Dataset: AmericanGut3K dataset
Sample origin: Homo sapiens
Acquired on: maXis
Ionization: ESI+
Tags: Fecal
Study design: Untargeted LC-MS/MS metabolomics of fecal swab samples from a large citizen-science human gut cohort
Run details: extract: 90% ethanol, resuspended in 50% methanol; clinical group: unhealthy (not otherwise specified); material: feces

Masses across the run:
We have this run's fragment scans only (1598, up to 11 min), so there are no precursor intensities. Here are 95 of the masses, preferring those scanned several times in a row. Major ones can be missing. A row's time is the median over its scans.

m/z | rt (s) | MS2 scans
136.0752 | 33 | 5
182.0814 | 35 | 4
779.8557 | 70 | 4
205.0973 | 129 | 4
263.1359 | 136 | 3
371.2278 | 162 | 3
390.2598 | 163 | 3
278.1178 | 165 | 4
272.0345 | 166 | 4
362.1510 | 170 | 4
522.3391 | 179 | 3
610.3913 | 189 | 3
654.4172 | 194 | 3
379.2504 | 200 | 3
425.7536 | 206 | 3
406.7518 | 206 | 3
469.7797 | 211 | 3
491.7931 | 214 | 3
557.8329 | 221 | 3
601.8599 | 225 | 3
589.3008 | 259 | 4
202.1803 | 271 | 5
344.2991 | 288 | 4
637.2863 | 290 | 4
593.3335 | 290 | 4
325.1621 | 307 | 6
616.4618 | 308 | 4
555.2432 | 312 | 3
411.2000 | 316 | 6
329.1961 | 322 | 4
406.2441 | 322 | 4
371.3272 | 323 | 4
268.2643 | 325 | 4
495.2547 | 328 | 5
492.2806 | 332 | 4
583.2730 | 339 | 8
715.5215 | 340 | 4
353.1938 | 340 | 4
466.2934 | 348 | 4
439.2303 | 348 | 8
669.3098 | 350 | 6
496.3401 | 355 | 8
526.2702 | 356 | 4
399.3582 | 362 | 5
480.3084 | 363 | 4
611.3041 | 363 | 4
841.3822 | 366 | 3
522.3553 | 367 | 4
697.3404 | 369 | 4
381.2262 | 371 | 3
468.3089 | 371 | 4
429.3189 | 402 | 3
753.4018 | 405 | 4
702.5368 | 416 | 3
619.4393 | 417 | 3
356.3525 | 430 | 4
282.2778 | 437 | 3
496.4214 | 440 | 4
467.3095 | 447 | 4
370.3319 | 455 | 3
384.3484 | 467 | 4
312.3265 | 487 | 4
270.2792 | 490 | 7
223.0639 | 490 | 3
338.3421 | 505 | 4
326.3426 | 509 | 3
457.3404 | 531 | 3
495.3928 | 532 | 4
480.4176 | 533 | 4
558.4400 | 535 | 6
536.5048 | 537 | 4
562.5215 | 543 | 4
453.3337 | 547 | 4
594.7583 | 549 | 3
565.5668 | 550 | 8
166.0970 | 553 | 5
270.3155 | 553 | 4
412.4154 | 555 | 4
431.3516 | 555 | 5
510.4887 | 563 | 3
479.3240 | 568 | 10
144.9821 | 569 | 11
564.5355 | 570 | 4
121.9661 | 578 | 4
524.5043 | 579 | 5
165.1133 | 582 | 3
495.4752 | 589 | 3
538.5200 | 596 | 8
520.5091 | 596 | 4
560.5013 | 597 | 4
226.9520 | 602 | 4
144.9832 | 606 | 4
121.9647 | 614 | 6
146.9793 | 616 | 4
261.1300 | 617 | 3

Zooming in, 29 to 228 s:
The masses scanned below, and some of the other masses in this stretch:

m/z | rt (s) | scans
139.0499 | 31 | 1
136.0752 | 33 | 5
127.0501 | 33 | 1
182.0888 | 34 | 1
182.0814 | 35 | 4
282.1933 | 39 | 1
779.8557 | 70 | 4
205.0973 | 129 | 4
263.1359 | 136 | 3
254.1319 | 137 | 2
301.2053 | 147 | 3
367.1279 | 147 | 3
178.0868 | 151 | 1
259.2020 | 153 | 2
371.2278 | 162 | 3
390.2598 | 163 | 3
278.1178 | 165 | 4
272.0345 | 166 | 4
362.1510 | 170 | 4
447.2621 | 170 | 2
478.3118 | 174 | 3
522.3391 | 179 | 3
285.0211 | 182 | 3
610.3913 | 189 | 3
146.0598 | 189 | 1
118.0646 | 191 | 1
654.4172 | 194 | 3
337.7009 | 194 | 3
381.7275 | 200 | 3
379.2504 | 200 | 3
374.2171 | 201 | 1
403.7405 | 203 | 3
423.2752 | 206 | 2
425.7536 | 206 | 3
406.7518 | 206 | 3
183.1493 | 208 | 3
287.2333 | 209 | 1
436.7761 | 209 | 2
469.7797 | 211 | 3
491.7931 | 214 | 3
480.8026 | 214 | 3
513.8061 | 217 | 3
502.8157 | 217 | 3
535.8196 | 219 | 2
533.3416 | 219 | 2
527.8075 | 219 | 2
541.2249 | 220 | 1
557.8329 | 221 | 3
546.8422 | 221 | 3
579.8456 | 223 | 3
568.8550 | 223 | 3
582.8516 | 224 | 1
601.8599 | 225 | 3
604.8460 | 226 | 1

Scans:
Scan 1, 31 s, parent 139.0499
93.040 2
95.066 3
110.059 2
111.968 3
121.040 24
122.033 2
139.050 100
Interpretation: Likely formula C6H6N2O2 ([M+H]+, ion C6H7N2O2+). A better scan would help confirm this. Estimated probability 0.91.
Peak assignments:
  139.050 precursor
  121.040 C6H5N2O+ (loss of H2O)
Chance of each structure for C6H6N2O2 [M+H]+:
  Urocanic acid, O=C(O)C=Cc1cnc[nH]1 (0.44)
  2-aminonicotinic acid, Nc1ncccc1C(=O)O (0.05)
  4-aminonicotinic acid, Nc1ccncc1C(=O)O (0.03)
  other (0.48)

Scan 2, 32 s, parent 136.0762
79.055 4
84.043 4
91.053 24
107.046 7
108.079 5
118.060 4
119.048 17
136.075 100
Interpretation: Composition C8H10NO+; not identified further. A better scan would help confirm this.

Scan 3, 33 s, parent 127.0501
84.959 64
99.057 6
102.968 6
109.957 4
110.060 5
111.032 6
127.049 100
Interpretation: Tentative composition C5H7N2O2+. A better scan would help confirm this.

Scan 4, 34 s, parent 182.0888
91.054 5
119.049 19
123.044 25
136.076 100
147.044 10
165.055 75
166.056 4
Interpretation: Formula: undetermined. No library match.

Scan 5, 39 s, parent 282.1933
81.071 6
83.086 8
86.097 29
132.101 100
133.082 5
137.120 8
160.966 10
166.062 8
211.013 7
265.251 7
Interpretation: Likely formula C12H27NO6 ([M+H]+, ion C12H28NO6+). Estimated probability 0.80.
Peak assignments:
  132.101 C6H14NO2+
  86.097 C5H12N+
  83.086 C6H11+
Chance of each structure for C12H27NO6 [M+H]+:
  OCCOCCOCCOCCN(CCO)CCO (0.18)
  OCCOCCNCCOCCOCCOCCO (0.07)
  other (0.75)

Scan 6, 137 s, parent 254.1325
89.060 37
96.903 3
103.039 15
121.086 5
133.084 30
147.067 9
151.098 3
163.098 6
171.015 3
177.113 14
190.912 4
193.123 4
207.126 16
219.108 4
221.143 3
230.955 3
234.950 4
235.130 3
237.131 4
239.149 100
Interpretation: Low-mass fragments fit 121.086 C5H13O3+, 103.039 C4H7O3+. Formula: undetermined. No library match.

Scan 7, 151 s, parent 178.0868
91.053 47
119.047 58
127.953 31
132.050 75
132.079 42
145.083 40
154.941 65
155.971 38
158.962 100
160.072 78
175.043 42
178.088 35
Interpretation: Tentative composition C10H12NO2+.

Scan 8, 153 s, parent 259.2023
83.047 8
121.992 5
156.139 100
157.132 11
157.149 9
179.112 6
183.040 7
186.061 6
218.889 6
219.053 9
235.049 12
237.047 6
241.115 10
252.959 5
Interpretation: Low-mass fragments fit 156.139 C9H18NO+. Ranked ion formulas (unconfirmed): C13H27N2O3+, score 0.13. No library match.

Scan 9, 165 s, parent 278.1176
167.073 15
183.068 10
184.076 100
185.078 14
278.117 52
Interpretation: Ranked ion formulas (unconfirmed): C10H20N3O4S+, score 0.09. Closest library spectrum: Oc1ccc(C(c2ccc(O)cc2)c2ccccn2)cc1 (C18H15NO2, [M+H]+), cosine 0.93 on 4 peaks; too weak to name it.

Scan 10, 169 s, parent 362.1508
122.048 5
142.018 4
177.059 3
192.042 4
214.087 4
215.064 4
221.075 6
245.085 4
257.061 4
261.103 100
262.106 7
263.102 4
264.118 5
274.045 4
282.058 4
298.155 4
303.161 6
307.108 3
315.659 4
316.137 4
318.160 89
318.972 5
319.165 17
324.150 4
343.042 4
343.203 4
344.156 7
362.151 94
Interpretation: Likely Levofloxacin, CC1COc2c(N3CCN(C)CC3)c(F)cc3c(=O)c(C(=O)O)cn1c23 (C18H20FN3O4, [M+H]+). Estimated probability 0.86. Likely class: Quinolines and derivatives.
Peak assignments:
  362.151 precursor
  318.160 C17H21FN3O2+ (loss of CO2)
  263.102 C13H15N2O4+ (loss of C5H6FN)
  261.103 C14H14FN2O2+
  221.075 C16H10F+
Chance of each structure for C18H20FN3O4 [M+H]+:
  Levofloxacin, CC1COc2c(N3CCN(C)CC3)c(F)cc3c(=O)c(C(=O)O)cn1c23 (0.86)
  other (0.14)

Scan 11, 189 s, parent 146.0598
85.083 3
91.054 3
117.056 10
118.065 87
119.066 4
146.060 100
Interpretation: Composition C9H8NO+; not identified further. A better scan would help confirm this. Estimated probability 0.96.
Peak assignments:
  146.060 precursor
  118.065 C8H8N+ (loss of CO)

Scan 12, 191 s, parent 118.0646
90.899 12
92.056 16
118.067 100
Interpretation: Composition C8H8N+; not identified further. A better scan would help confirm this.

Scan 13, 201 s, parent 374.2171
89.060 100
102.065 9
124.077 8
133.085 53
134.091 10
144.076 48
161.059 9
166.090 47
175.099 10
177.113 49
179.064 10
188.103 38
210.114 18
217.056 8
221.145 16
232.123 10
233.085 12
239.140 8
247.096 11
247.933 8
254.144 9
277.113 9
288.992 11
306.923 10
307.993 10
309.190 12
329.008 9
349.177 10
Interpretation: Low-mass fragments fit 144.076 C5H10N3O2+, 102.065 C3H8N3O+, 89.060 C4H9O2+. Commonly read as 89.060 (polyethylene glycol unit), though other structures fit. Formula: undetermined. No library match.

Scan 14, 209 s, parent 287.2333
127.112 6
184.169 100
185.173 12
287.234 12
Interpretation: Likely carboxymethyl-dimethyl-[3-(octanoylamino)propyl]azanium, CCCCCCCC(=O)NCCC[N+](C)(C)CC(=O)[O-] (C15H30N2O3, [M+H]+). Estimated probability 0.82.
Peak assignments:
  287.234 precursor
  184.169 C11H22NO+
  127.112 C8H15O+
Chance of each structure for C15H30N2O3 [M+H]+:
  carboxymethyl-dimethyl-[3-(octanoylamino)propyl]azanium, CCCCCCCC(=O)NCCC[N+](C)(C)CC(=O)[O-] (0.82)
  other (0.18)

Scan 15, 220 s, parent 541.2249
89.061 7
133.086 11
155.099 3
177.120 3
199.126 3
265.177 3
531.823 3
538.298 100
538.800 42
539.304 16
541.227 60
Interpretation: Composition C24H38NaO12+; not identified further. Another ion of the same compound would help confirm this. Some main peaks are unassigned, so the spectrum may be mixed.

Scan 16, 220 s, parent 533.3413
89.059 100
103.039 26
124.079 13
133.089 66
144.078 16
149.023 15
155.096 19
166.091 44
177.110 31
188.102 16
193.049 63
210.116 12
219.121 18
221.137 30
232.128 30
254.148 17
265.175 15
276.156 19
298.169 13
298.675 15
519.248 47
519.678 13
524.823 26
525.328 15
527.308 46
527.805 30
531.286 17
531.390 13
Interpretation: Low-mass fragments fit 103.039 C4H7O3+, 89.059 C4H9O2+. Commonly read as 89.059 (polyethylene glycol unit), though other structures fit. Formula: undetermined. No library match.

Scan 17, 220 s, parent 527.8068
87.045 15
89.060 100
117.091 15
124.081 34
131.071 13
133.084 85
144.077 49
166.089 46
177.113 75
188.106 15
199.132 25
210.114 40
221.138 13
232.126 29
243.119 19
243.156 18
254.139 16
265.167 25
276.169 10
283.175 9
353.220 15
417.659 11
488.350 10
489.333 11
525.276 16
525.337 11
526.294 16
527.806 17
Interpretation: Low-mass fragments fit 131.071 C6H11O3+, 117.091 C6H13O2+, 89.060 C4H9O2+, 87.045 C4H7O2+. Commonly read as 89.060 (polyethylene glycol unit), though other structures fit. Formula: undetermined. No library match.

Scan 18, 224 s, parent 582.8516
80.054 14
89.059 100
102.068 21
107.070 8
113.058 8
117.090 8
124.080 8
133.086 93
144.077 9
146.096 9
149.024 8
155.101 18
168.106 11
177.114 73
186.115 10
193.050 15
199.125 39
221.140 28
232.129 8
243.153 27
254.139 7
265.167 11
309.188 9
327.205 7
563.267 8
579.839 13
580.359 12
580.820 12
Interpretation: Low-mass fragments fit 146.096 C10H12N+, 107.070 C4H11O3+, 89.059 C4H9O2+. Commonly read as 89.059 (polyethylene glycol unit), though other structures fit. Formula: undetermined. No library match.

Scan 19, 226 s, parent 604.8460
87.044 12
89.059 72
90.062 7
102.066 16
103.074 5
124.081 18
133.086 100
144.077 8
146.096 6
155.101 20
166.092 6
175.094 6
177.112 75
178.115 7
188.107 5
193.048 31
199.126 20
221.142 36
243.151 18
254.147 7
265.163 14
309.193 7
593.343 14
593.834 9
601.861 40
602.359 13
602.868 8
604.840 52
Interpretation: Low-mass fragments fit 146.096 C10H12N+, 89.059 C4H9O2+, 87.044 C4H7O2+. Commonly read as 89.059 (polyethylene glycol unit), though other structures fit. Formula: undetermined. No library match.

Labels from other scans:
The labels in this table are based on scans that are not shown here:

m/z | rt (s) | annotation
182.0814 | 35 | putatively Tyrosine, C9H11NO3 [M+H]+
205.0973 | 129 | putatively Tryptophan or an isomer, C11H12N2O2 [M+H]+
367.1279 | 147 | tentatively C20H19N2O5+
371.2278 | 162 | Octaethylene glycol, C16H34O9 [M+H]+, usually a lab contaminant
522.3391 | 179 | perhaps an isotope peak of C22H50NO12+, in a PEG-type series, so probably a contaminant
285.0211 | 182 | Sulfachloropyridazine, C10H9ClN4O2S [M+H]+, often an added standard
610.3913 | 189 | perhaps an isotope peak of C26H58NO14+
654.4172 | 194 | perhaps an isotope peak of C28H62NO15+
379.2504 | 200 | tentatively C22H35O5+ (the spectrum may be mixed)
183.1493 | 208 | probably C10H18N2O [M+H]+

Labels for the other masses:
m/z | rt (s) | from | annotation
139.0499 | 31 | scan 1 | probably C6H6N2O2 [M+H]+
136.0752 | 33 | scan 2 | probably C8H10NO+
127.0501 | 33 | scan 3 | tentatively C5H7N2O2+
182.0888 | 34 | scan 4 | unknown
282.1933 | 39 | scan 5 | probably C12H27NO6 [M+H]+
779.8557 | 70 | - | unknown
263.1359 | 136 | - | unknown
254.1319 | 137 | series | likely a PEG-type polymer or detergent, one of a series with steps of C2H4O
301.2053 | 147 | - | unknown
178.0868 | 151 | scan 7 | tentatively C10H12NO2+
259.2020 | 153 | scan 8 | unknown
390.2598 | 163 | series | likely a PEG-type polymer or detergent, one of a series with steps of C2H4O
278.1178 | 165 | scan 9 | unknown
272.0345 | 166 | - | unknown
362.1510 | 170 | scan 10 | likely Levofloxacin, C18H20FN3O4 [M+H]+
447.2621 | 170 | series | likely a PEG-type polymer or detergent, one of a series with steps of C2H4O
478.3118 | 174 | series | likely a PEG-type polymer or detergent, one of a series with steps of C2H4O
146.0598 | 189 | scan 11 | probably C9H8NO+
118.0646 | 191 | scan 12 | probably C8H8N+
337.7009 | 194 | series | likely a PEG-type polymer or detergent, one of a series with steps of C2H4O
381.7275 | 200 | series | likely a PEG-type polymer or detergent, one of a series with steps of C2H4O
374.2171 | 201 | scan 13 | unknown
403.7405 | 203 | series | likely a PEG-type polymer or detergent, one of a series with steps of C2H4O
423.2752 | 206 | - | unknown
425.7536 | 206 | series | likely a PEG-type polymer or detergent, one of a series with steps of C2H4O
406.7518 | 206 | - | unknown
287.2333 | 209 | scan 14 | likely carboxymethyl-dimethyl-[3-(octanoylamino)propyl]azanium, C15H30N2O3 [M+H]+, usually a lab contaminant
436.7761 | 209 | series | likely a PEG-type polymer or detergent, one of a series with steps of C2H4O
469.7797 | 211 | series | likely a PEG-type polymer or detergent, one of a series with steps of C2H4O
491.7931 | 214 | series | likely a PEG-type polymer or detergent, one of a series with steps of C2H4O
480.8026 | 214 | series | likely a PEG-type polymer or detergent, one of a series with steps of C2H4O
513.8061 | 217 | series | likely a PEG-type polymer or detergent, one of a series with steps of C2H4O
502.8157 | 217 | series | likely a PEG-type polymer or detergent, one of a series with steps of C2H4O
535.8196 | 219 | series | likely a PEG-type polymer or detergent, one of a series with steps of C2H4O
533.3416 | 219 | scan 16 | unknown
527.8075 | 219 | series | likely a PEG-type polymer or detergent, one of a series with steps of C2H4O
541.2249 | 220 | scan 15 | probably C24H38NaO12+ (the spectrum may be mixed)
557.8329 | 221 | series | likely a PEG-type polymer or detergent, one of a series with steps of C2H4O
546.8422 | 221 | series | likely a PEG-type polymer or detergent, one of a series with steps of C2H4O
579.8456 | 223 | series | likely a PEG-type polymer or detergent, one of a series with steps of C2H4O
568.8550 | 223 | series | likely a PEG-type polymer or detergent, one of a series with steps of C2H4O
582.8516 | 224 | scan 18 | unknown
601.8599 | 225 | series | likely a PEG-type polymer or detergent, one of a series with steps of C2H4O
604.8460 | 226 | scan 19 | unknown